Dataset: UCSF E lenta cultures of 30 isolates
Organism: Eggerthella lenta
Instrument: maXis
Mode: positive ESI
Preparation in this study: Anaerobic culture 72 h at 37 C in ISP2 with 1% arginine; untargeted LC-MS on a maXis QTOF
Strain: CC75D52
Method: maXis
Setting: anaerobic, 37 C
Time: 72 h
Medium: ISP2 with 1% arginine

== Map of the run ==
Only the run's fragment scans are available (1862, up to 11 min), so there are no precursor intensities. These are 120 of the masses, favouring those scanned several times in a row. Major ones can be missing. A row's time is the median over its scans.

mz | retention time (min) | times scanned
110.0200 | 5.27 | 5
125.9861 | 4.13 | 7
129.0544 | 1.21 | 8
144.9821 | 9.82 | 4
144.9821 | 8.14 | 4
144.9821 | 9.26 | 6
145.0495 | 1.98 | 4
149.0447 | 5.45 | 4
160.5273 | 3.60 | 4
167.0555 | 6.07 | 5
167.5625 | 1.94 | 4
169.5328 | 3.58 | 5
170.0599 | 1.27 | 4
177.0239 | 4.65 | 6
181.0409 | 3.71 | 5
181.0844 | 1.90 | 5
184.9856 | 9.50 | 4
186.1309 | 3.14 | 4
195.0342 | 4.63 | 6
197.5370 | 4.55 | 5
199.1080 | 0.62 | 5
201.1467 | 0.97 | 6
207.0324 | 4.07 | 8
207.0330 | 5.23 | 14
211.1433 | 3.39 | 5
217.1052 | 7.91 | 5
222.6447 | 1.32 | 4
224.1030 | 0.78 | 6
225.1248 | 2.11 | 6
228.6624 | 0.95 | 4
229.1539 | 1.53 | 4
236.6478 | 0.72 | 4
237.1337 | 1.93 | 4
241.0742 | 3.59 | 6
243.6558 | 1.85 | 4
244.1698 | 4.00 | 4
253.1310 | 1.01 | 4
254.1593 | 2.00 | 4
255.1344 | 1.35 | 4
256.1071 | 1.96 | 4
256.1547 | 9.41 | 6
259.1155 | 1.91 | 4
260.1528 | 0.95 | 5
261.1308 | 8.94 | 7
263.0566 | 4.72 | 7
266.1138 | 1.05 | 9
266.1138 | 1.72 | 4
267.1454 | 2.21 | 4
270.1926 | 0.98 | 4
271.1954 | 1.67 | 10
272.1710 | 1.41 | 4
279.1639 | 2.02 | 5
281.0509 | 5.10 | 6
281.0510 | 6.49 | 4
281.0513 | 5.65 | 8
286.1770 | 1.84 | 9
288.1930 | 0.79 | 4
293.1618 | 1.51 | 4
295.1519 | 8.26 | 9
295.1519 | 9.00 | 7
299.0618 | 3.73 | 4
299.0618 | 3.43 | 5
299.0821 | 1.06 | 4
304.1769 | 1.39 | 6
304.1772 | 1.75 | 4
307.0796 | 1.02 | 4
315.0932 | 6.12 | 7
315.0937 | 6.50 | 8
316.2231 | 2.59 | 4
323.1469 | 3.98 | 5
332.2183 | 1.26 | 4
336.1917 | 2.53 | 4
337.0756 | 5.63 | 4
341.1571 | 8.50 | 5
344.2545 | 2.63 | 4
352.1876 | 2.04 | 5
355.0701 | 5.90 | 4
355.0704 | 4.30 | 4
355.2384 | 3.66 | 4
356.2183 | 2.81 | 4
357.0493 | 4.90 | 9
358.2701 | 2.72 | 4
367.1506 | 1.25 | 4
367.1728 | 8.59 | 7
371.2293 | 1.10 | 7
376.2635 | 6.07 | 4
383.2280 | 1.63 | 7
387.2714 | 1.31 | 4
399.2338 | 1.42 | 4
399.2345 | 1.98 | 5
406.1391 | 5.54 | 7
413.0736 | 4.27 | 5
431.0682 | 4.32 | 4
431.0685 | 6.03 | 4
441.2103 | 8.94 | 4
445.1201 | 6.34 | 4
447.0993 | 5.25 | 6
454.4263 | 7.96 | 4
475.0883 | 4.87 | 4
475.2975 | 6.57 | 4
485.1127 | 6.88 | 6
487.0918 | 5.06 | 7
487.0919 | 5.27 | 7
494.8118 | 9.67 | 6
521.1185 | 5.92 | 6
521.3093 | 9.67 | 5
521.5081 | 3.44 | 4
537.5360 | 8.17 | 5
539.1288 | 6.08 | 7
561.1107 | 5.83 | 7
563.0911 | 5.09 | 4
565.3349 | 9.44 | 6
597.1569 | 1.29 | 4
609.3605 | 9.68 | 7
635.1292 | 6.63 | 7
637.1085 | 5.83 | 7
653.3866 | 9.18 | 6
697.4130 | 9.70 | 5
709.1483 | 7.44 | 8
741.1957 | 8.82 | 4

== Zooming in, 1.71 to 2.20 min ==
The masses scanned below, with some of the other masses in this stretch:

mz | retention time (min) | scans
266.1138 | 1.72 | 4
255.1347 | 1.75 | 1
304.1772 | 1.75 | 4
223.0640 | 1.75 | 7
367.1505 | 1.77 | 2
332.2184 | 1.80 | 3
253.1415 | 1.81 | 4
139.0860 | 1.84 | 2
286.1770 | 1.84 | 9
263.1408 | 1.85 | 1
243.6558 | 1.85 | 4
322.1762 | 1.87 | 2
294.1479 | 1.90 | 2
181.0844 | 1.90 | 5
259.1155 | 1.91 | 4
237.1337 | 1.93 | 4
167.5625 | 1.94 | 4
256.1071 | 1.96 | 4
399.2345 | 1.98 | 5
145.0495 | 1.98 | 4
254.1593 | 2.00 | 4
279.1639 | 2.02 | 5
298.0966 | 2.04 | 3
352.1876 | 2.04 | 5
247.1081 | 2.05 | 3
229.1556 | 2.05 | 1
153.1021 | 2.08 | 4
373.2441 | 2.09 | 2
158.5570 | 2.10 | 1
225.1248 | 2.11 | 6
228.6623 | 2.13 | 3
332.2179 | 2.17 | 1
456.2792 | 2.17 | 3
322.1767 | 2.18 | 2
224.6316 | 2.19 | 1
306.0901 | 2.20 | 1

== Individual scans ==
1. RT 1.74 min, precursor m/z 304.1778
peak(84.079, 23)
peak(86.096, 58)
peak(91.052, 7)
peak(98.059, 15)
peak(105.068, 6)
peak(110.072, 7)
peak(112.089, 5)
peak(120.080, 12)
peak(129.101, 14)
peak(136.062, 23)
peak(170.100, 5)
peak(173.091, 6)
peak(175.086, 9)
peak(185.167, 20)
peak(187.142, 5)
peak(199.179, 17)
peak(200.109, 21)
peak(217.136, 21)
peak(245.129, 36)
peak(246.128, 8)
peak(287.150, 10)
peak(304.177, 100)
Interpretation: The ion is C15H22N5O2+. A better scan would help confirm this.

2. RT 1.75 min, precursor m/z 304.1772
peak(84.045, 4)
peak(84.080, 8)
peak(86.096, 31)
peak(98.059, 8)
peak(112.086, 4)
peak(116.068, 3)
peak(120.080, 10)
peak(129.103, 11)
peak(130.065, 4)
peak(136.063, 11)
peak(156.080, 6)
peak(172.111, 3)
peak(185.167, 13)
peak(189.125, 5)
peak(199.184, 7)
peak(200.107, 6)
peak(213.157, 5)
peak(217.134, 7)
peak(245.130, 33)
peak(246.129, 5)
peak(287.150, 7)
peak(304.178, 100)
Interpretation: Tentatively N=C(N)NCCCC1NC(=O)C(Cc2ccccc2)NC1=O or a related isomer (C15H21N5O2, [M+H]+). Estimated probability 0.69. Class: Carboxylic acids and derivatives. A better scan would help confirm this.
Peak formulas, by exact mass:
84.045: C4H6NO+
84.080: C5H10N+
86.096: C5H12N+
98.059: C5H8NO+
120.080: C8H10N+ (loss of C7H12N4O2)
129.103: C6H13N2O+ (loss of C9H9N3O)
130.065: C9H8N+ (loss of C6H14N4O2)
136.063: C5H6N5+ (loss of C10H16O2)
156.080: C11H10N+ (loss of C4H12N4O2)
172.111: C12H14N+ (loss of C3H8N4O2)
200.107: C13H14NO+ (loss of C2H8N4O)
217.134: C13H17N2O+ (loss of C2H5N3O)
245.130: C14H17N2O2+ (loss of CH5N3)
287.150: C15H19N4O2+ (loss of NH3)
304.178: C15H22N5O2+ precursor

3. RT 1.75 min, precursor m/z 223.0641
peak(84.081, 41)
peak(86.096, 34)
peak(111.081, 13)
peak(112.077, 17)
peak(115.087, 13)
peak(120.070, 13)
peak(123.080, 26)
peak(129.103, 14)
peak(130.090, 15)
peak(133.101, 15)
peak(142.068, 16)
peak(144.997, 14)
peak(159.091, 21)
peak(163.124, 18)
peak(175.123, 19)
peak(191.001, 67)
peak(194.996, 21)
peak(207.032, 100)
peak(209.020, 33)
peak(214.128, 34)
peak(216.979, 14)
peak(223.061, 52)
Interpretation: Low-mass fragments fit 84.081 C5H10N+. Commonly read as 84.081 (lysine or pipecolate immonium), though other structures fit. Formula: undetermined. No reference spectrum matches.

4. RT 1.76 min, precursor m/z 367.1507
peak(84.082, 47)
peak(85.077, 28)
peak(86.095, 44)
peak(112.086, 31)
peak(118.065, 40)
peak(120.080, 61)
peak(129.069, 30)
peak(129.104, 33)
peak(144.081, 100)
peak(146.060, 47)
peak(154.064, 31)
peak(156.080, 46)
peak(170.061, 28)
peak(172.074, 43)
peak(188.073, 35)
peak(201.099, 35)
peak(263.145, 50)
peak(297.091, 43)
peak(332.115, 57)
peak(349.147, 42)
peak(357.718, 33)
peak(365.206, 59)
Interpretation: Tentative composition C17H23N2O7+. This spectrum alone may not be enough to confirm it.

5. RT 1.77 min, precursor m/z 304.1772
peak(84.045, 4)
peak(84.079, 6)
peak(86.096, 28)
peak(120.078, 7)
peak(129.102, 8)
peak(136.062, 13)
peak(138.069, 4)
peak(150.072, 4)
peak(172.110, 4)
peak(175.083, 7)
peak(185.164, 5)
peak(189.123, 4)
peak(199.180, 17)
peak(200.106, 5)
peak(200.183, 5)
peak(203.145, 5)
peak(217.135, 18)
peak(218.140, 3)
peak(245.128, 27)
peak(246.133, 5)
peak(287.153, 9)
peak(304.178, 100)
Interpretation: Tentatively N=C(N)NCCCC1NC(=O)C(Cc2ccccc2)NC1=O or a related isomer (C15H21N5O2, [M+H]+). Estimated probability 0.67. Class: Carboxylic acids and derivatives. A better scan would help confirm this.
Peak formulas, by exact mass:
84.045: C4H6NO+
86.096: C5H12N+
129.102: C6H13N2O+ (loss of C9H9N3O)
136.062: C5H6N5+ (loss of C10H16O2)
200.106: C11H12N4+•
217.135: C13H17N2O+ (loss of C2H5N3O)
245.128: C14H17N2O2+ (loss of CH5N3)
304.178: C15H22N5O2+ precursor

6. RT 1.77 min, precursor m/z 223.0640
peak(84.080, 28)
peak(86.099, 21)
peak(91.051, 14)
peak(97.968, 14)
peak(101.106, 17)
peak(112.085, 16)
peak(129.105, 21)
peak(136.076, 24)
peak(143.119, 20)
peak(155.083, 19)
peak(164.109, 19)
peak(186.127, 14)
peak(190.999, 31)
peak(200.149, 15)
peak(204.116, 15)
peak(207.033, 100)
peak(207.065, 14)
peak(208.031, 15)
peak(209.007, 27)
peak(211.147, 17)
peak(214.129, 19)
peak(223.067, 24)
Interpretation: Low-mass fragments fit 84.080 C5H10N+. Commonly read as 84.080 (lysine or pipecolate immonium), though other structures fit. Formula: undetermined. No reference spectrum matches.

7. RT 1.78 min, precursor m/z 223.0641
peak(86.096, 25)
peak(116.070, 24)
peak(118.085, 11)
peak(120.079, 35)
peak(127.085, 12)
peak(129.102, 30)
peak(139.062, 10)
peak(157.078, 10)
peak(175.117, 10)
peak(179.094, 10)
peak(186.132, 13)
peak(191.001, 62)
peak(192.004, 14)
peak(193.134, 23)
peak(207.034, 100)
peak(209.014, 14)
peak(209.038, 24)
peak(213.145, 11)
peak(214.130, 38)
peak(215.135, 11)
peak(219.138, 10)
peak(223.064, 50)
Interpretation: Formula: undetermined. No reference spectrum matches.

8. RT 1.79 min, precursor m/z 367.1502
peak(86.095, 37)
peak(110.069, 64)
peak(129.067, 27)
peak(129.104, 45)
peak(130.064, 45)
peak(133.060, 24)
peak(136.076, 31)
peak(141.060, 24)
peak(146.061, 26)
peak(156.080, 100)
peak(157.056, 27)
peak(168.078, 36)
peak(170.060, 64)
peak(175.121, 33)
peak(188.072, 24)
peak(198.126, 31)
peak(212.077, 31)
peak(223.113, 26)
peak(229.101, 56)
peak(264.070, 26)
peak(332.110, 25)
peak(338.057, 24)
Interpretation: Formula: undetermined. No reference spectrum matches.

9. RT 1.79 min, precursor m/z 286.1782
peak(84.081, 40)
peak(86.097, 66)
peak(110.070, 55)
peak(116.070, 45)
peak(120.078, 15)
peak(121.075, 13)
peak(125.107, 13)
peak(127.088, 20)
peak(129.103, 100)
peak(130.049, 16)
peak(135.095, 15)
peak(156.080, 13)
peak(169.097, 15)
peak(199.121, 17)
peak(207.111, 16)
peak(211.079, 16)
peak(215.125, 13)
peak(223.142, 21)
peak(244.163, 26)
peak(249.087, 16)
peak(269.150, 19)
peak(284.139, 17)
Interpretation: Ion C13H24N3O4+, likely [M+H]+ of C13H23N3O4; structure open. A better scan would help confirm this. Estimated probability 0.78.
Peak formulas, by exact mass:
84.081: C5H10N+
86.097: C5H12N+
116.070: C5H10NO2+ (loss of C8H14N2O2)
125.107: C7H13N2+ (loss of C6H11NO4)
127.088: C6H11N2O+ (loss of C7H13NO3)
129.103: C6H13N2O+ (loss of C7H11NO3)
130.049: C5H8NO3+ (loss of C8H16N2O)
169.097: C8H13N2O2+ (loss of C5H11NO2)
269.150: C13H21N2O4+ (loss of NH3)

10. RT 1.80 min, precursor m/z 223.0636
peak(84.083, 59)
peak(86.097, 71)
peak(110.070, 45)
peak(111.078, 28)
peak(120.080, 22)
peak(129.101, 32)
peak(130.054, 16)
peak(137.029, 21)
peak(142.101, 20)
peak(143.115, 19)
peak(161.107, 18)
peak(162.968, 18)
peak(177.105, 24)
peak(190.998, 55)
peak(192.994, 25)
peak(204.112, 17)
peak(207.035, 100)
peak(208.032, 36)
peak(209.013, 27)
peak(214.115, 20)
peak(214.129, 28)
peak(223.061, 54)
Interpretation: Formula: undetermined. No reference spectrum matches.

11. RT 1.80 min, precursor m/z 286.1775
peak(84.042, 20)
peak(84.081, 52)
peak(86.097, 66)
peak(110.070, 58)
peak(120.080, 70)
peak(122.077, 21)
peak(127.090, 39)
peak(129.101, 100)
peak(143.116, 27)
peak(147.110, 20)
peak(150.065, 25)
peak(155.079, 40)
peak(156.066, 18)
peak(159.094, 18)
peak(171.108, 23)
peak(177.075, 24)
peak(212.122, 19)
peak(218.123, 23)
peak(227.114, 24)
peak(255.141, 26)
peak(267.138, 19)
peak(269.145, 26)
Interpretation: The ion is C13H24N3O4+. A better scan would help confirm this.

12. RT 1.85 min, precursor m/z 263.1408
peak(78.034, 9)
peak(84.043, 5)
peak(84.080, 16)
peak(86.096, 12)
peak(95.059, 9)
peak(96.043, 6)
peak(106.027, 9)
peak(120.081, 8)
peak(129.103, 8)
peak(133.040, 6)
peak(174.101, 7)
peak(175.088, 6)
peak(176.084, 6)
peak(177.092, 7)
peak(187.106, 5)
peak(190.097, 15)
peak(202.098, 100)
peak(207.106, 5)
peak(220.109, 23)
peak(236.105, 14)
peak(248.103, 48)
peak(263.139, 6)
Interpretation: Low-mass fragments fit 129.103 C6H13N2O+, 120.081 C8H10N+, 86.096 C5H12N+, 84.080 C5H10N+, 78.034 C5H4N+. Commonly read as 84.080 (lysine or pipecolate immonium), though other structures fit. Formula: undetermined. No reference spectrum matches.

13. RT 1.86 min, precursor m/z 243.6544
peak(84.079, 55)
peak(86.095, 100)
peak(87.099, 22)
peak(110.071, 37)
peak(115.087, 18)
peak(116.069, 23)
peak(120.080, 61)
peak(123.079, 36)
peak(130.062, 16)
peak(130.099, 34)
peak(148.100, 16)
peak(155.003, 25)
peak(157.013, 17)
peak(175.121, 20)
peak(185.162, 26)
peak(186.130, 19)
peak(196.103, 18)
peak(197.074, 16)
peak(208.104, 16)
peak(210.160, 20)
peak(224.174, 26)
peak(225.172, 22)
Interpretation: Formula: undetermined. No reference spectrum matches.

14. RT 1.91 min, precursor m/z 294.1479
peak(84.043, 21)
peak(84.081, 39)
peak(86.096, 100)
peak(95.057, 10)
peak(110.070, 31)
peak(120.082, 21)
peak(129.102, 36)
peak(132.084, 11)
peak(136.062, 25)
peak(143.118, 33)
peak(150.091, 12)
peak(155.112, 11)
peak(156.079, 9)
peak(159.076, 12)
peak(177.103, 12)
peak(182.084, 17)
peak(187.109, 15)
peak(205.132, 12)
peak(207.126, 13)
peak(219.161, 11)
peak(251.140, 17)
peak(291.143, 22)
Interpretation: Low-mass fragments fit 159.076 C6H11N2O3+, 120.082 C8H10N+, 86.096 C5H12N+, 84.081 C5H10N+. Commonly read as 120.082 (phenylalanine immonium), 86.096 (leucine or isoleucine immonium), 84.081 (lysine or pipecolate immonium), though other structures fit. Formula: undetermined. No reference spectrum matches.

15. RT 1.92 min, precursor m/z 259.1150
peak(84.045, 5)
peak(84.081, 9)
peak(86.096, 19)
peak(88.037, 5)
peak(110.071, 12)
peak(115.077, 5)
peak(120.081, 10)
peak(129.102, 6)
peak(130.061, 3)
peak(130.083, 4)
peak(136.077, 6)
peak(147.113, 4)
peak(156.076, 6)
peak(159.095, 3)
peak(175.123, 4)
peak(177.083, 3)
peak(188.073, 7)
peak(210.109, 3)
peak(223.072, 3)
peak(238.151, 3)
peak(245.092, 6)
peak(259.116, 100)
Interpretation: Low-mass fragments fit 156.076 C6H10N3O2+, 147.113 C6H15N2O2+, 110.071 C5H8N3+, 86.096 C5H12N+. Commonly read as 110.071 (histidine immonium), 86.096 (leucine or isoleucine immonium), though other structures fit. Tentative formulas, best first: C8H15N6O4+, score 0.14. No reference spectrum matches.

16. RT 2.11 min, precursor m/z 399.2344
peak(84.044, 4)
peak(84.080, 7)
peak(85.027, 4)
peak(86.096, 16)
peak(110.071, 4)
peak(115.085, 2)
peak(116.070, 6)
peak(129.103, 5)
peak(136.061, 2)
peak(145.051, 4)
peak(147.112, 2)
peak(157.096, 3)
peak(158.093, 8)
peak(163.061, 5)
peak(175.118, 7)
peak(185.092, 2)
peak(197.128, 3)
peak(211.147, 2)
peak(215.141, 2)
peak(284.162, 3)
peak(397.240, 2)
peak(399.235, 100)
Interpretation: Tentative composition C17H31N6O5+. Estimated probability 0.53.
Peak formulas, by exact mass:
84.044: C4H6NO+
84.080: C5H10N+
86.096: C5H12N+
110.071: C5H8N3+
116.070: C5H10NO2+
129.103: C6H13N2O+
136.061: C4H10NO4+
145.051: C7H5N4+
158.093: C6H12N3O2+
163.061: C6H11O5+
185.092: C8H13N2O3+
197.128: C10H17N2O2+
215.141: C13H17N3+•
284.162: C13H22N3O4+ (loss of C4H9N3O)
399.235: C17H31N6O5+ precursor

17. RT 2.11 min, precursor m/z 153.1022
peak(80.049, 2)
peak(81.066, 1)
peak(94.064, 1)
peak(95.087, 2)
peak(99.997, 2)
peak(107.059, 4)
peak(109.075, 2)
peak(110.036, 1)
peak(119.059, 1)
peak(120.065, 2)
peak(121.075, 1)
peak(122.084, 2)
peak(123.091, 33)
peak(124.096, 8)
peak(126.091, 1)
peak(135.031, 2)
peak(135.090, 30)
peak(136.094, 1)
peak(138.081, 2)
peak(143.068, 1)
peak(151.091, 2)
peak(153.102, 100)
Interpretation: The ion is C8H13N2O+. A better scan would help confirm this.

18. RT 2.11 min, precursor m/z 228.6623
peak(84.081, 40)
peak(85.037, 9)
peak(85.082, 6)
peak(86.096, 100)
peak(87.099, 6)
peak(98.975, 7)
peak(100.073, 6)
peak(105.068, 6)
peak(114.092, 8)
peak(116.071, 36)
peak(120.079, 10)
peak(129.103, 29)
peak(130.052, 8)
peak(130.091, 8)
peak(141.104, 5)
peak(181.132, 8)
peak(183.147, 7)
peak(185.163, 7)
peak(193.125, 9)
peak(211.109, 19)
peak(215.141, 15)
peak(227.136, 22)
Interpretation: Formula: undetermined. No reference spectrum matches.

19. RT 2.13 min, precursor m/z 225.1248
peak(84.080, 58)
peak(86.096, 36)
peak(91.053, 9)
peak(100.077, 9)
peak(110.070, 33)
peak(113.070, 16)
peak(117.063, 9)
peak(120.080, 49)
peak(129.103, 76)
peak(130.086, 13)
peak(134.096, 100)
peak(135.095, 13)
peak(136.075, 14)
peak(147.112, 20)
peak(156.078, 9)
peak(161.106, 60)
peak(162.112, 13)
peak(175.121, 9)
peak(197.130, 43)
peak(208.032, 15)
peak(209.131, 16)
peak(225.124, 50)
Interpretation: Ion C11H17N2O3+, likely [M+H]+ of C11H16N2O3; structure open. Estimated probability 0.71.
Peak formulas, by exact mass:
84.080: C5H10N+ (loss of C6H7NO3)
86.096: C5H12N+ (loss of C6H5NO3)
100.077: C5H10NO+ (loss of C6H7NO2)
113.070: C5H9N2O+ (loss of C6H8O2)
120.080: C8H10N+ (loss of C3H7NO3)
129.103: C6H13N2O+ (loss of C5H4O2)
130.086: C6H12NO2+ (loss of C5H5NO)
134.096: C9H12N+ (loss of C2H5NO3)
197.130: C10H17N2O2+ (loss of CO)
225.124: C11H17N2O3+ precursor

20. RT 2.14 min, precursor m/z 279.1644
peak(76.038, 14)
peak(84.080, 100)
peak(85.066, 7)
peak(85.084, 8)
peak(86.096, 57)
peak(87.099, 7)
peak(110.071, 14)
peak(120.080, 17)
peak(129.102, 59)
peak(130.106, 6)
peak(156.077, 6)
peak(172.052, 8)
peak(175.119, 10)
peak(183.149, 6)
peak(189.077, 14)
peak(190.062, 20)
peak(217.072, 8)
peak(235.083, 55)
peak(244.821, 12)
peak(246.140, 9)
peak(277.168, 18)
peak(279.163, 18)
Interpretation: Low-mass fragments fit 120.080 C8H10N+, 86.096 C5H12N+, 85.066 C5H9O+, 84.080 C5H10N+. Commonly read as 120.080 (phenylalanine immonium), 86.096 (leucine or isoleucine immonium), 84.080 (lysine or pipecolate immonium), though other structures fit. Formula: undetermined. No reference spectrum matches.

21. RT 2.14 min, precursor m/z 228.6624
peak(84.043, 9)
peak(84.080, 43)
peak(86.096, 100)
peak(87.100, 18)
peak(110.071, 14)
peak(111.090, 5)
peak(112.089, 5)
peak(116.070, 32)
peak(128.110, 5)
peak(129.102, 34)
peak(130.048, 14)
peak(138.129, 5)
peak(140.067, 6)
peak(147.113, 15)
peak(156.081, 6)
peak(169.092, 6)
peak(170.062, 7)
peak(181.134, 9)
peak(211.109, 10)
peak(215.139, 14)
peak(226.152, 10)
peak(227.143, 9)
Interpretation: Formula: undetermined. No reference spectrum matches.

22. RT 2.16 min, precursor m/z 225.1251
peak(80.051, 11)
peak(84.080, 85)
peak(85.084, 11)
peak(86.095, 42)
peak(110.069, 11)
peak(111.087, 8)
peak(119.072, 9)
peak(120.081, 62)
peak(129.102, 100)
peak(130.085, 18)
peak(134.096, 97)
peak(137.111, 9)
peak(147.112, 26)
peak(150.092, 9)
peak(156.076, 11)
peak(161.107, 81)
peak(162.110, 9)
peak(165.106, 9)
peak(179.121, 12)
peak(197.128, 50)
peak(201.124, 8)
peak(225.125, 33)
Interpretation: Ion C11H17N2O3+, likely [M+H]+ of C11H16N2O3; structure open. Estimated probability 0.72. Class: Carboxylic acids and derivatives.
Peak formulas, by exact mass:
80.051: C5H6N+ (loss of C6H11NO3)
84.080: C5H10N+ (loss of C6H7NO3)
120.081: C8H10N+ (loss of C3H7NO3)
129.102: C6H13N2O+ (loss of C5H4O2)
134.096: C9H12N+ (loss of C2H5NO3)
150.092: C9H12NO+ (loss of C2H5NO2)
161.107: C10H13N2+ (loss of CH2O2 + H2O)
197.128: C10H17N2O2+ (loss of CO)
225.125: C11H17N2O3+ precursor

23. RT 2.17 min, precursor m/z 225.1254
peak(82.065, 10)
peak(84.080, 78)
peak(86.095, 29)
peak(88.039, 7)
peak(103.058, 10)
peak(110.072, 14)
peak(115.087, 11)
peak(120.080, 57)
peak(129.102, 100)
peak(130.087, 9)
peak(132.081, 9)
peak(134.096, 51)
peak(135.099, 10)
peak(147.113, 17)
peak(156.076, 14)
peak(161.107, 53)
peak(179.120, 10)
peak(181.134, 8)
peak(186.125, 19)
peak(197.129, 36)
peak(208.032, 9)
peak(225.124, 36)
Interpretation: Ion C11H17N2O3+, likely [M+H]+ of C11H16N2O3; structure open. Estimated probability 0.72. Class: Carboxylic acids and derivatives.
Peak formulas, by exact mass:
82.065: C5H8N+ (loss of C6H9NO3)
84.080: C5H10N+ (loss of C6H7NO3)
88.039: C3H6NO2+ (loss of C8H11NO)
115.087: C5H11N2O+ (loss of C6H6O2)
120.080: C8H10N+ (loss of C3H7NO3)
129.102: C6H13N2O+ (loss of C5H4O2)
130.087: C6H12NO2+ (loss of C5H5NO)
132.081: C9H10N+ (loss of C2H7NO3)
161.107: C10H13N2+ (loss of CH2O2 + H2O)
181.134: C10H17N2O+ (loss of CO2)
197.129: C10H17N2O2+ (loss of CO)
225.124: C11H17N2O3+ precursor

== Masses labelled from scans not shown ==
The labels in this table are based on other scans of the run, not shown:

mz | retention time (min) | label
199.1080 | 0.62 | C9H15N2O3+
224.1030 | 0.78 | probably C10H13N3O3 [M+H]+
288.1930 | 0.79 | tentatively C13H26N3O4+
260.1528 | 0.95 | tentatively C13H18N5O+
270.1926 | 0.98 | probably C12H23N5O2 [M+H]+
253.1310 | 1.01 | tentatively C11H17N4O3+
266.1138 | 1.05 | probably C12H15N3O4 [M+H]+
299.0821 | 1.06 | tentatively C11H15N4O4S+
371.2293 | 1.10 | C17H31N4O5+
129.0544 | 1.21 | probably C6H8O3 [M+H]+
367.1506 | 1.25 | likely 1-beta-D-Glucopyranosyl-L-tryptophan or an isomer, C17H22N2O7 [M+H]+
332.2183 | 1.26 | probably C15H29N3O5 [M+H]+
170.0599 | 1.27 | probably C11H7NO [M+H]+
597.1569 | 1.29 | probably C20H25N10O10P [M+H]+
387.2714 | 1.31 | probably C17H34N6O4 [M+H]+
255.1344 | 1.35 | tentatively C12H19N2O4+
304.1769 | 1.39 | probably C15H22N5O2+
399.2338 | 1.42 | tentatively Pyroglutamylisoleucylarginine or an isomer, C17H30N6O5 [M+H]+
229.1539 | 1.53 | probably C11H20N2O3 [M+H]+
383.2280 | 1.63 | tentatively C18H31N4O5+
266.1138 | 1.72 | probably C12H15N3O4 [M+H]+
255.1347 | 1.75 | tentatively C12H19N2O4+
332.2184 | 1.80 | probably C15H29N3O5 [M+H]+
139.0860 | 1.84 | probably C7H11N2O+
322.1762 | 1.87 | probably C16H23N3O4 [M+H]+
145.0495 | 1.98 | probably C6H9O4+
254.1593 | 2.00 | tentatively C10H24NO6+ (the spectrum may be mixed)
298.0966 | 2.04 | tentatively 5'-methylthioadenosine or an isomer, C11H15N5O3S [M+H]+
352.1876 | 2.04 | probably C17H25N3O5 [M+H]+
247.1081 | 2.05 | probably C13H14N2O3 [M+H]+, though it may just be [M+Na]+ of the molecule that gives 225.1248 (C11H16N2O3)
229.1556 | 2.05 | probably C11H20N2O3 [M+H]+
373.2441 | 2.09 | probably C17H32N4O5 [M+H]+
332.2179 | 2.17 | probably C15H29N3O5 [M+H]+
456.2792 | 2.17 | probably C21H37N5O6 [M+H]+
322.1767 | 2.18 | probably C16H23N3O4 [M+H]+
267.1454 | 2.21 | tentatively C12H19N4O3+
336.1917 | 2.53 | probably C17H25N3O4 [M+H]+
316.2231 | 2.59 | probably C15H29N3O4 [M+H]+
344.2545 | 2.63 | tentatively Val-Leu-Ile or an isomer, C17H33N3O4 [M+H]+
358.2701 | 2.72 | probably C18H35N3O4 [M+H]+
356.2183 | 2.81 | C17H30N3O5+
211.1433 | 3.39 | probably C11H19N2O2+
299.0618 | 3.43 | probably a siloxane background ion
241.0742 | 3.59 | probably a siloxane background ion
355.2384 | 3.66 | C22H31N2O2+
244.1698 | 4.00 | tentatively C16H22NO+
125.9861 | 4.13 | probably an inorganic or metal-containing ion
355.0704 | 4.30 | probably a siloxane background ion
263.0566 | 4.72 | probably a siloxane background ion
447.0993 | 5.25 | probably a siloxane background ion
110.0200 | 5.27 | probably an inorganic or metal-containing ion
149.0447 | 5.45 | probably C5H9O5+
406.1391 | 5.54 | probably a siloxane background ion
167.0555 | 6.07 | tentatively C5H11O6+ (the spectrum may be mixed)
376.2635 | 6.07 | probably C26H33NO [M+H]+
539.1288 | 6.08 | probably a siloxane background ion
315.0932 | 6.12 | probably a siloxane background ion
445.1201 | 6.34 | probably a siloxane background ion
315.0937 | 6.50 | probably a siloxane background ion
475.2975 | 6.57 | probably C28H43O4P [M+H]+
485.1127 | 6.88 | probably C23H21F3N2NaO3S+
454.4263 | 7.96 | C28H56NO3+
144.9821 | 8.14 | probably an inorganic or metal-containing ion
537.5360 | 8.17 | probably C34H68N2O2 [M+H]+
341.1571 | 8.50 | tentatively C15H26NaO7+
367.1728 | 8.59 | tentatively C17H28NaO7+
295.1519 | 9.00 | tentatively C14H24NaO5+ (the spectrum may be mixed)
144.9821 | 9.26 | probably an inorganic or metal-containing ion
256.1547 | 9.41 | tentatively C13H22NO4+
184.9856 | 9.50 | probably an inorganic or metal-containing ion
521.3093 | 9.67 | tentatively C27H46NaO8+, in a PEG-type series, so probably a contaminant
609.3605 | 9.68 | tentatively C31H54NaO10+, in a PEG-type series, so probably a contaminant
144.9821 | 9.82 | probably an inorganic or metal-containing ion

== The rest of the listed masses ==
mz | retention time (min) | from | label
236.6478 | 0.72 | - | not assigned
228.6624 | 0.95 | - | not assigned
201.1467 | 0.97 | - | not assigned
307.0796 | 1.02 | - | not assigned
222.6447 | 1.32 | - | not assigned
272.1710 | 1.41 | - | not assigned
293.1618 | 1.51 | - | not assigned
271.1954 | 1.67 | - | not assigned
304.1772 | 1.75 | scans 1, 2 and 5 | tentatively N=C(N)NCCCC1NC(=O)C(Cc2ccccc2)NC1=O or an isomer, C15H21N5O2 [M+H]+
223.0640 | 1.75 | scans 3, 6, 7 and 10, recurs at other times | not assigned (perhaps background, or a peak's tail)
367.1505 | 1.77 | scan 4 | tentatively C17H23N2O7+
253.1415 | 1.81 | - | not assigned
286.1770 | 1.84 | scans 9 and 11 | probably C13H23N3O4 [M+H]+
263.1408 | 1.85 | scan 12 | not assigned
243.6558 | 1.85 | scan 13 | not assigned
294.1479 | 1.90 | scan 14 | not assigned
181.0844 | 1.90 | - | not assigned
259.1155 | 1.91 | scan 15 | not assigned
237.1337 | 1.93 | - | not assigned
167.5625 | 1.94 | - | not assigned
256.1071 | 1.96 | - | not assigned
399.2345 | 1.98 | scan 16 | tentatively C17H31N6O5+
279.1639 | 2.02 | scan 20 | not assigned
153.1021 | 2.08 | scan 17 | probably C8H13N2O+
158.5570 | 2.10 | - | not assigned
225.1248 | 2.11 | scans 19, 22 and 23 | probably C11H16N2O3 [M+H]+
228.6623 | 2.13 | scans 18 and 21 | not assigned
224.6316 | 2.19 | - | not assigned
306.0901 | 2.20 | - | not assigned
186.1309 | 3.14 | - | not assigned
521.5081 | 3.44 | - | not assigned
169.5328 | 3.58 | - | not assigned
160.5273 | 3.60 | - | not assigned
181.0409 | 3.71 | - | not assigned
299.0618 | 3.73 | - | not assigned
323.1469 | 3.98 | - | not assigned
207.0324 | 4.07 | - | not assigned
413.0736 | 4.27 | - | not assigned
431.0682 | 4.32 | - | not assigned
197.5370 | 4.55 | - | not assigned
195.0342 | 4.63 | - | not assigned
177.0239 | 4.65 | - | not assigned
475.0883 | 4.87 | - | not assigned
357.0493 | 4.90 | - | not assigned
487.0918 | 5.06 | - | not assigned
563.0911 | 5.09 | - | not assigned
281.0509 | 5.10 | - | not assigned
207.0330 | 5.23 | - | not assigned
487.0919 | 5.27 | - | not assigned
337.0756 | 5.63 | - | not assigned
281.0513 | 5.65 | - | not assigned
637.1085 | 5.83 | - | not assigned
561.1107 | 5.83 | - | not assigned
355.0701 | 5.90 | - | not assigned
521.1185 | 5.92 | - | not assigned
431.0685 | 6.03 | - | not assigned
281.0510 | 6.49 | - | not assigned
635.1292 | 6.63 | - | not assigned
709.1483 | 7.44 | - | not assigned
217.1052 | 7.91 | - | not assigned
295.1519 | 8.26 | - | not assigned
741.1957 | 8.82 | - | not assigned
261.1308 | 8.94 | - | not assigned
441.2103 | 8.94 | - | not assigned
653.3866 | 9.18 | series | likely an ethoxylated polymer, in a series 44.026 Da apart in neutral mass
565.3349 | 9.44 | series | likely an ethoxylated polymer, in a series 44.026 Da apart in neutral mass
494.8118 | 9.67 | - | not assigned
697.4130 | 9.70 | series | likely an ethoxylated polymer, in a series 44.026 Da apart in neutral mass